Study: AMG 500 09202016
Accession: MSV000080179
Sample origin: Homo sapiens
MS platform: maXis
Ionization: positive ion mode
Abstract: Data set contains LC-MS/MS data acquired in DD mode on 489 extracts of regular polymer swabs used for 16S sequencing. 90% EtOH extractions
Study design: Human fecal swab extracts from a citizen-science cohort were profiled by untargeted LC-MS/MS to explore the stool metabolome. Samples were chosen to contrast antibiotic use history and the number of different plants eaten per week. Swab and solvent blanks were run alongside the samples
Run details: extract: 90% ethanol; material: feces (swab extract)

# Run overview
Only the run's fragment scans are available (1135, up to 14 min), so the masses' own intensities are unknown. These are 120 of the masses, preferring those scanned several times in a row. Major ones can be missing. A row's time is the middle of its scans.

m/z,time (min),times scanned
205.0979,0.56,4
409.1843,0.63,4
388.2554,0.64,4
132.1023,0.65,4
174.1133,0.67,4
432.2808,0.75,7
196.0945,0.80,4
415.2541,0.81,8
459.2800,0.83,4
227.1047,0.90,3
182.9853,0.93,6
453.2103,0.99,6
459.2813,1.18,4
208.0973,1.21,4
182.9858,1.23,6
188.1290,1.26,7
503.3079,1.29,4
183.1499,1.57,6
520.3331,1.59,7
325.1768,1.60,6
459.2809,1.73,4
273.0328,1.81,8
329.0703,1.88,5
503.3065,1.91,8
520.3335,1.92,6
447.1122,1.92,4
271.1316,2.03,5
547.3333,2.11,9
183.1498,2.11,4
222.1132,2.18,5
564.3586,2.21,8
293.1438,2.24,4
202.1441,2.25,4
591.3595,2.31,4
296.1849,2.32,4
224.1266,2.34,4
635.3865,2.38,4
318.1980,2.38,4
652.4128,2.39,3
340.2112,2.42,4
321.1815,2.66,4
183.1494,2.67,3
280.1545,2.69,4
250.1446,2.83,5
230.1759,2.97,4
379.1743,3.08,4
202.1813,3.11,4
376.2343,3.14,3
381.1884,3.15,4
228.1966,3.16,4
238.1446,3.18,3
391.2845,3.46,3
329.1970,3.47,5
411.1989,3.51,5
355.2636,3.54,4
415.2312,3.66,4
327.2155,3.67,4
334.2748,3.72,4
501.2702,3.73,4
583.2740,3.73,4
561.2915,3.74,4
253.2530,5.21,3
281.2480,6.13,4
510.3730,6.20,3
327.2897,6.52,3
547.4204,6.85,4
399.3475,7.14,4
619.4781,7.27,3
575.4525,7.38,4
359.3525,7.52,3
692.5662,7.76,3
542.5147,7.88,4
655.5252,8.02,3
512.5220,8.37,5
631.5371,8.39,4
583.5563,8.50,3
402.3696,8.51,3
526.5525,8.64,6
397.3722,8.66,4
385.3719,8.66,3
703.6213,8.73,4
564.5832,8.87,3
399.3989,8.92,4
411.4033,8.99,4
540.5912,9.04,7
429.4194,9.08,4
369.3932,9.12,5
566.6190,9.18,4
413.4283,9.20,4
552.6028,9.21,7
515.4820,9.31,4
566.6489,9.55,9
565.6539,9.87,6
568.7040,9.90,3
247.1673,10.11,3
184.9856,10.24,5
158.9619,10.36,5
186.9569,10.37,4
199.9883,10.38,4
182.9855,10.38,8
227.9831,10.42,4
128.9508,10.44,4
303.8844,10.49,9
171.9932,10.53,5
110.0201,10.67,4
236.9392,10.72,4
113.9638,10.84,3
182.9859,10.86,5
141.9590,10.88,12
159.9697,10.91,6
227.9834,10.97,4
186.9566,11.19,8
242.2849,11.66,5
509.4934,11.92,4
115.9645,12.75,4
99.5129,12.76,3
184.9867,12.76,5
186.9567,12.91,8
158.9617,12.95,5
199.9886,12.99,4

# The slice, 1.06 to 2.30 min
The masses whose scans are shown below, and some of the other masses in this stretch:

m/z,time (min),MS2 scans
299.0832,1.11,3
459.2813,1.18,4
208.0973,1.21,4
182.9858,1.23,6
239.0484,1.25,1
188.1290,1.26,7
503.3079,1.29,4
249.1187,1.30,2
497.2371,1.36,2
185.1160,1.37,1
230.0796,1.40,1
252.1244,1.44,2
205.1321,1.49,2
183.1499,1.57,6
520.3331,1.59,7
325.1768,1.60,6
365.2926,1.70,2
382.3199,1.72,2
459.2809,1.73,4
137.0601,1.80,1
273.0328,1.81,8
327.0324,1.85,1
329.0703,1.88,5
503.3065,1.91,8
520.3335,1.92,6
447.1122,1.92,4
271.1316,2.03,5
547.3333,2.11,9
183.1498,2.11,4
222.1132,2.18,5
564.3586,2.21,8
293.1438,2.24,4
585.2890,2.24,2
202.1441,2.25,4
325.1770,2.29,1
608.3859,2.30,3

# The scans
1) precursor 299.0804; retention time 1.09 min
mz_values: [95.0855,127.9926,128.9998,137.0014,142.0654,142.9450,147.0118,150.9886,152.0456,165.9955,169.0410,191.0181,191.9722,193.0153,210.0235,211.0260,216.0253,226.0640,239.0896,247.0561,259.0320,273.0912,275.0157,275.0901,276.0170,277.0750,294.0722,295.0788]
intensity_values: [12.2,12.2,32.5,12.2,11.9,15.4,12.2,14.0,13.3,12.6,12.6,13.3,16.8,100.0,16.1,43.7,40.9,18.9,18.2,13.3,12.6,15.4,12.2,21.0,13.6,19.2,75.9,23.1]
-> By mass alone: 142.0654 C10H8N+, 95.0855 C7H11+.

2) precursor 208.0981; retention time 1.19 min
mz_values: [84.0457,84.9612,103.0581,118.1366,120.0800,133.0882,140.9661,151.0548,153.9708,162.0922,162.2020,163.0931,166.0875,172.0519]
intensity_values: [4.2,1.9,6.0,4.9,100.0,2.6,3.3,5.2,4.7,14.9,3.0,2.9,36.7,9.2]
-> Likely N-acetylphenylalanine, CC(=O)NC(Cc1ccccc1)C(=O)O (C11H13NO3, [M+H]+). Likely class: Carboxylic acids and derivatives. This scan alone may not settle the call.
Chance of each structure for C11H13NO3 [M+H]+: N-acetylphenylalanine, CC(=O)NC(Cc1ccccc1)C(=O)O (85%); not listed (15%)
Assigned peaks: m/z 120.0800 C8H10N+ phenylalanine immonium; m/z 162.0922 C10H12NO+ (loss of CH2O2)

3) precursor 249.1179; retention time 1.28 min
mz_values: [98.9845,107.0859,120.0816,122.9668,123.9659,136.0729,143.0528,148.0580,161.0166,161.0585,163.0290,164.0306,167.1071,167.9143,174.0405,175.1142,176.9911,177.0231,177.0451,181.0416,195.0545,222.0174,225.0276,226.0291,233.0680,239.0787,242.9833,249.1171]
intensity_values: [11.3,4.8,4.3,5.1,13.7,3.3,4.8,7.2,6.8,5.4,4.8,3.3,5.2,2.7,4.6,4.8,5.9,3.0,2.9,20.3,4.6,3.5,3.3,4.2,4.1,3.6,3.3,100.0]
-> By mass alone: 120.0816 C8H10N+.

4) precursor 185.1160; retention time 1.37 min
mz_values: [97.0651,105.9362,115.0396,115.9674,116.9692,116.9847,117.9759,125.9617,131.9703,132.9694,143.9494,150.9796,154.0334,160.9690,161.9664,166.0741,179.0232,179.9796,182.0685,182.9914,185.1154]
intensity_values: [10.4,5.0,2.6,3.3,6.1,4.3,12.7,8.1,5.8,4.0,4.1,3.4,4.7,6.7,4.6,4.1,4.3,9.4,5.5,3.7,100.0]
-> By mass alone: 115.0396 C5H7O3+, 97.0651 C6H9O+.

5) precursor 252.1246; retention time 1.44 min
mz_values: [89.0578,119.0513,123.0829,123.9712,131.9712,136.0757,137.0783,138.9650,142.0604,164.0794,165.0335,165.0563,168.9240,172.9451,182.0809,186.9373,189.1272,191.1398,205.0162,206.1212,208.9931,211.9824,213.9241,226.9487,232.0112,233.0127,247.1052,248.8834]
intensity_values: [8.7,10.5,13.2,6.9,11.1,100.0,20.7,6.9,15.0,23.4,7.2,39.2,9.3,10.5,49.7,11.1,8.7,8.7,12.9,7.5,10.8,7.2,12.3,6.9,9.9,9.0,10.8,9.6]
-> C13H18NO4+; most likely C13H17NO4 as [M+H]+. No structure assigned. Likely class: Carboxylic acids and derivatives.
Chance of each structure for C13H17NO4 [M+H]+: Tyr-C4:0, CCCC(=O)NC(Cc1ccc(O)cc1)C(=O)O (34%); CC(C)C(=O)NC(Cc1ccc(O)cc1)C(=O)O (7%); not listed (59%)
Assigned peaks: m/z 136.0757 C8H10NO+; m/z 165.0563 C12H7N+•; m/z 182.0809 C9H12NO3+ (loss of C4H6O)

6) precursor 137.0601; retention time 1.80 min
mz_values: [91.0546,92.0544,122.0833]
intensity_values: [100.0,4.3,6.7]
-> C8H9O2+; most likely C8H8O2 as [M+H]+. No structure assigned.
Chance of each structure for C8H8O2 [M+H]+: Phenylacetic acid, O=C(O)Cc1ccccc1 (27%); 4-Methylbenzoic acid, Cc1ccc(C(=O)O)cc1 (3%); not listed (70%)
Assigned peaks: m/z 91.0546 C7H7+ (loss of CH2O2)

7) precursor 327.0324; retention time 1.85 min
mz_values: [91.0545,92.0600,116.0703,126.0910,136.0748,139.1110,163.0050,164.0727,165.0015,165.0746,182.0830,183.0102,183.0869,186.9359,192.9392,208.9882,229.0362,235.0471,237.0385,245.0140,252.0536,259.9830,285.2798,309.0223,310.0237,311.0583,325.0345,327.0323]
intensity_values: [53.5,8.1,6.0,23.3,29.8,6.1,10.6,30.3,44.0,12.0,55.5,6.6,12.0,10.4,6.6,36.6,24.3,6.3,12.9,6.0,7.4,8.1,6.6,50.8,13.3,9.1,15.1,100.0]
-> Losses from the precursor: H2O to 309.0223. By mass alone: 116.0703 C5H10NO2+, 91.0545 C7H7+.

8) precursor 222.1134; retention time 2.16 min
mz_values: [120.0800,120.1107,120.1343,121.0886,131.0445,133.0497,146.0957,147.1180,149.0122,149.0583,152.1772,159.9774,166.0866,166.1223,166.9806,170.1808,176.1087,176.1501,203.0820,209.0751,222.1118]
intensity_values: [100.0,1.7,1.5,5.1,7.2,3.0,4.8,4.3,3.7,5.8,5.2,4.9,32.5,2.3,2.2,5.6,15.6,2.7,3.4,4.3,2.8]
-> Best ion formula, uncertain: C12H16NO3+. The call may need more than this one scan.
Chance of each structure for C12H15NO3 [M+H]+: 3-phenyl-2-(propanoylamino)propanoic acid, CCC(=O)NC(Cc1ccccc1)C(=O)O (46%); not listed (54%)
Assigned peaks: m/z 120.0800 C8H10N+; m/z 146.0957 C10H12N+ (loss of C2H4O3); m/z 166.0866 C9H12NO2+ (loss of C3H4O); m/z 222.1118 C12H16NO3+ (precursor)

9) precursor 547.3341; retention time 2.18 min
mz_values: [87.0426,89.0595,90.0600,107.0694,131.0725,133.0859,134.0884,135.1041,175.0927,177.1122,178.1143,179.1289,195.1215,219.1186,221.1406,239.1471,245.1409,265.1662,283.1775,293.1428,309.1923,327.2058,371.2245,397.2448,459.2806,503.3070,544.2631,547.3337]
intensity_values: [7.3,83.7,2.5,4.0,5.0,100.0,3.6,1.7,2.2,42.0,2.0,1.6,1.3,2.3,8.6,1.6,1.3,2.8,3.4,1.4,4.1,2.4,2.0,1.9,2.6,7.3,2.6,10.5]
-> Likely dodecaethylene glycol, OCCOCCOCCOCCOCCOCCOCCOCCOCCOCCOCCOCCO (C24H50O13, [M+H]+). Likely class: Organooxygen compounds.
Chance of each structure for C24H50O13 [M+H]+: dodecaethylene glycol, OCCOCCOCCOCCOCCOCCOCCOCCOCCOCCOCCOCCO (71%); not listed (29%)
Assigned peaks: m/z 89.0595 C4H9O2+ (piece *CCOCCO); m/z 133.0859 C6H13O3+ (piece *CCOCCOCCO); m/z 177.1122 C8H17O4+ (piece *CCOCCOCCOCCO); m/z 309.1923 C14H29O7+ (piece *CCOCCOCCOCCOCCOCCOCCO); m/z 503.3070 C22H47O12+ (loss of C2H4O); m/z 547.3337 C24H51O13+ (precursor)

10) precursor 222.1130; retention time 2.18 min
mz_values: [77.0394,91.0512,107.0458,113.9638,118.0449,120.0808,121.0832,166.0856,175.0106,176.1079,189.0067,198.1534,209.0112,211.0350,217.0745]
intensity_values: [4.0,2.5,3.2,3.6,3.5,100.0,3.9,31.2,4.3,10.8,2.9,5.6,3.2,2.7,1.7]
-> Likely 3-phenyl-2-(propanoylamino)propanoic acid, CCC(=O)NC(Cc1ccccc1)C(=O)O (C12H15NO3, [M+H]+). Likely class: Carboxylic acids and derivatives.
Chance of each structure for C12H15NO3 [M+H]+: 3-phenyl-2-(propanoylamino)propanoic acid, CCC(=O)NC(Cc1ccccc1)C(=O)O (72%); not listed (28%)
Assigned peaks: m/z 120.0808 C8H10N+ phenylalanine immonium; m/z 166.0856 C9H12NO2+ (piece *NC(Cc1ccccc1)C(=O)O); m/z 176.1079 C11H14NO+ (loss of CH2O2)

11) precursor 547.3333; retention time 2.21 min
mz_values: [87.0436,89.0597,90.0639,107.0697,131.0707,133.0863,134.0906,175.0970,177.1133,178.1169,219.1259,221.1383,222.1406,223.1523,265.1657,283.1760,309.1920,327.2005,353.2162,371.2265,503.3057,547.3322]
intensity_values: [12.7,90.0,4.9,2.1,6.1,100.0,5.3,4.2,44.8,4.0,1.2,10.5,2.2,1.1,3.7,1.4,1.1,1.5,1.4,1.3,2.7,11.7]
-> Likely dodecaethylene glycol, OCCOCCOCCOCCOCCOCCOCCOCCOCCOCCOCCOCCO (C24H50O13, [M+H]+). Likely class: Organooxygen compounds.
Chance of each structure for C24H50O13 [M+H]+: dodecaethylene glycol, OCCOCCOCCOCCOCCOCCOCCOCCOCCOCCOCCOCCO (71%); not listed (29%)
Assigned peaks: m/z 87.0436 C4H7O2+; m/z 89.0597 C4H9O2+ (piece *CCOCCO); m/z 131.0707 C6H11O3+; m/z 133.0863 C6H13O3+ (piece *CCOCCOCCO); m/z 175.0970 C8H15O4+; m/z 221.1383 C10H21O5+ (piece *CCOCCOCCOCCOCCO); m/z 547.3322 C24H51O13+ (precursor)

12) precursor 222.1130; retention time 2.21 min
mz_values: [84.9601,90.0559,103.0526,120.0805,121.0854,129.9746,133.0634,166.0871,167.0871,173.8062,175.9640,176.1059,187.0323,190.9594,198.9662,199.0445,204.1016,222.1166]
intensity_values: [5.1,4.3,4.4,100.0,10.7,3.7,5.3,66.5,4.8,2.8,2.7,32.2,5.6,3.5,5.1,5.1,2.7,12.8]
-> Likely 3-phenyl-2-(propanoylamino)propanoic acid, CCC(=O)NC(Cc1ccccc1)C(=O)O (C12H15NO3, [M+H]+). Likely class: Carboxylic acids and derivatives.
Chance of each structure for C12H15NO3 [M+H]+: 3-phenyl-2-(propanoylamino)propanoic acid, CCC(=O)NC(Cc1ccccc1)C(=O)O (73%); not listed (27%)
Assigned peaks: m/z 90.0559 C3H8NO2+; m/z 120.0805 C8H10N+ phenylalanine immonium; m/z 166.0871 C9H12NO2+ (piece *NC(Cc1ccccc1)C(=O)O); m/z 176.1059 C11H14NO+ (loss of CH2O2)

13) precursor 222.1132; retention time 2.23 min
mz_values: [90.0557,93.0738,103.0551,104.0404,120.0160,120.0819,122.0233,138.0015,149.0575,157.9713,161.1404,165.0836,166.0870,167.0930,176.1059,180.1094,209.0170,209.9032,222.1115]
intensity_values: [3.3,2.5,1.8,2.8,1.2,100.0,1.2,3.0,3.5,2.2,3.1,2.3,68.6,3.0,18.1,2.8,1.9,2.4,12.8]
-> Best ion formula, uncertain: C12H16NO3+. The call may need more than this one scan.

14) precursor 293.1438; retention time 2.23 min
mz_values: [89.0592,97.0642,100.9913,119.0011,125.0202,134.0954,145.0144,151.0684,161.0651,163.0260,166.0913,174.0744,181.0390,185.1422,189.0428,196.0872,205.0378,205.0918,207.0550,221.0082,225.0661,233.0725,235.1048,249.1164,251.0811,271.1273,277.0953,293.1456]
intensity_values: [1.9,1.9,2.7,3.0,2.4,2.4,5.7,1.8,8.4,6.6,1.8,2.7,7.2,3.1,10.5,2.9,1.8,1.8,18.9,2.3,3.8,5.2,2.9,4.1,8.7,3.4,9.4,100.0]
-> Reads as calcium adduct ion (CaC10H27N3O2S+).

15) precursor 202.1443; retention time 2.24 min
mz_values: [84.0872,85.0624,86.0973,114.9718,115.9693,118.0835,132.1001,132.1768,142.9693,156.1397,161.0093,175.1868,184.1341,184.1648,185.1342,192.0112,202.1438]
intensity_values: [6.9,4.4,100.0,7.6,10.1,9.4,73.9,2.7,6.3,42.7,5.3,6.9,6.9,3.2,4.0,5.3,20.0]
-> Ion formula C10H20NO3+; adduct and structure open. This scan alone may not settle the call.

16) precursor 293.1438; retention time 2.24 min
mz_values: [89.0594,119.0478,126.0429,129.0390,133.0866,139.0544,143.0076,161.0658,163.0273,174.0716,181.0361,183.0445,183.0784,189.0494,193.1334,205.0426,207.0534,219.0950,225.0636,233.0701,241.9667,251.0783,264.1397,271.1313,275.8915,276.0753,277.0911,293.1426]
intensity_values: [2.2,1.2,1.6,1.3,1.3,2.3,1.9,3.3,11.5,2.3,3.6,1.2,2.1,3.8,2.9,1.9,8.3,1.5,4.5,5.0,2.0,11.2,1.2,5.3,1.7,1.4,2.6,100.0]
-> By mass alone: 133.0866 C6H13O3+, 89.0594 C4H9O2+.

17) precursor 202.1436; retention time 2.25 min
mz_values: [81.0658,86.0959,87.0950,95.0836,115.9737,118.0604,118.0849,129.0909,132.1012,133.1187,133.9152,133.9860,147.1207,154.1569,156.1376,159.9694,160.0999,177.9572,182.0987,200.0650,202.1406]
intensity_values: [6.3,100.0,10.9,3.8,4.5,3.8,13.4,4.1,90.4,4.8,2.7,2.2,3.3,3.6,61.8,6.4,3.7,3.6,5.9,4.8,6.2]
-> Losses from the precursor: CH2O2 to 156.1376. Candidate ion formulas, none certain: C10H20NO3+, score 0.92. The first would be C10H19NO3 as [M+H]+. Assuming C10H20NO3+: fragments: 156.1376 C9H18NO+, 132.1012 C6H14NO2+, 129.0909 C7H13O2+, 86.0959 C5H12N+.

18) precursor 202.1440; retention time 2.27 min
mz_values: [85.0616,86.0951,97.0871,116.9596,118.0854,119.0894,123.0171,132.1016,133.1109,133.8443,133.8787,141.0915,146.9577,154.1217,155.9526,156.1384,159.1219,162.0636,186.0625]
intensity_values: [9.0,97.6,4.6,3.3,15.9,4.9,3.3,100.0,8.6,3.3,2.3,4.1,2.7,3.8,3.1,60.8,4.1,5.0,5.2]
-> C10H20NO3+; most likely C10H19NO3 as [M+H]+. No structure assigned. Likely class: Carboxylic acids and derivatives. This scan alone may not settle the call.
Assigned peaks: m/z 118.0854 C5H12NO2+ (loss of C5H8O); m/z 132.1016 C6H14NO2+ (loss of C4H6O); m/z 141.0915 C8H13O2+ (loss of C2H7NO); m/z 156.1384 C9H18NO+ (loss of CH2O2)

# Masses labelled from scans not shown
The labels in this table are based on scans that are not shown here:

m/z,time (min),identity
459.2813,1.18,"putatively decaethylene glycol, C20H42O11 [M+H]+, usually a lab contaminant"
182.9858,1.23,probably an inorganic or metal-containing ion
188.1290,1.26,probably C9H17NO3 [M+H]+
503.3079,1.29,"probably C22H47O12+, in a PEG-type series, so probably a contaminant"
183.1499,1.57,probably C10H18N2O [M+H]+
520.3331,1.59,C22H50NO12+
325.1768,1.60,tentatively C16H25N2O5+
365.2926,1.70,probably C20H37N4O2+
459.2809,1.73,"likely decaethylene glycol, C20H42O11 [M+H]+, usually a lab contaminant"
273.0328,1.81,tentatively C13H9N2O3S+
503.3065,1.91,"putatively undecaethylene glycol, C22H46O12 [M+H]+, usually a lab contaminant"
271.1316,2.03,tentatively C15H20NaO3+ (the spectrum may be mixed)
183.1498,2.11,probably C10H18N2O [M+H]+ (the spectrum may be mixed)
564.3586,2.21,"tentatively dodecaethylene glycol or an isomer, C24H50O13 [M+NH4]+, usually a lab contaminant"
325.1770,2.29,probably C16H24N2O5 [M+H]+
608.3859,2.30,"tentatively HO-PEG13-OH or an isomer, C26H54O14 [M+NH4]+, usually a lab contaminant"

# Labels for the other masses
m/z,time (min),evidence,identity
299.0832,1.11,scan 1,unknown
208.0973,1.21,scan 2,"likely N-acetylphenylalanine, C11H13NO3 [M+H]+"
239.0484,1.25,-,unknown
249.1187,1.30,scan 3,unknown
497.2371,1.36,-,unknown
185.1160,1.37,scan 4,unknown
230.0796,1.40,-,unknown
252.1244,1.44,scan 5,probably C13H17NO4 [M+H]+
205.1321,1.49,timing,probably [M+Na]+ of the molecule that gives 183.1499 (C10H18N2O)
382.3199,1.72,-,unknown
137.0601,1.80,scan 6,probably C8H8O2 [M+H]+
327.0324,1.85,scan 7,unknown
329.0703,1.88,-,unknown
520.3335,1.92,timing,"probably [M+NH4]+ of the molecule that gives 503.3065 (putatively undecaethylene glycol), usually a lab contaminant"
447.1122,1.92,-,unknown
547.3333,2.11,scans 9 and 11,"likely dodecaethylene glycol, C24H50O13 [M+H]+, usually a lab contaminant"
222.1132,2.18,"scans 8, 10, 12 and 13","likely 3-phenyl-2-(propanoylamino)propanoic acid, C12H15NO3 [M+H]+"
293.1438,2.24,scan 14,probably a calcium adduct ion
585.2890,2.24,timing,"probably [M+K]+ of the molecule that gives 564.3586 (tentatively dodecaethylene glycol or an isomer), usually a lab contaminant"
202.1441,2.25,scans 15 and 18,probably C10H19NO3 [M+H]+

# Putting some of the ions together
- At 1.57 min, 2 masses probably come from one molecule, C10H18N2O: 183.1499 [M+H]+ and 205.1321 [M+Na]+.
- At 1.91 min, 2 masses probably come from one molecule, putatively undecaethylene glycol (C22H46O12), usually a lab contaminant: 503.3065 [M+H]+ and 520.3335 [M+NH4]+.
- At 2.21 min, 2 masses probably come from one molecule, tentatively dodecaethylene glycol or an isomer (C24H50O13), usually a lab contaminant: 564.3586 [M+NH4]+ and 585.2890 [M+K]+.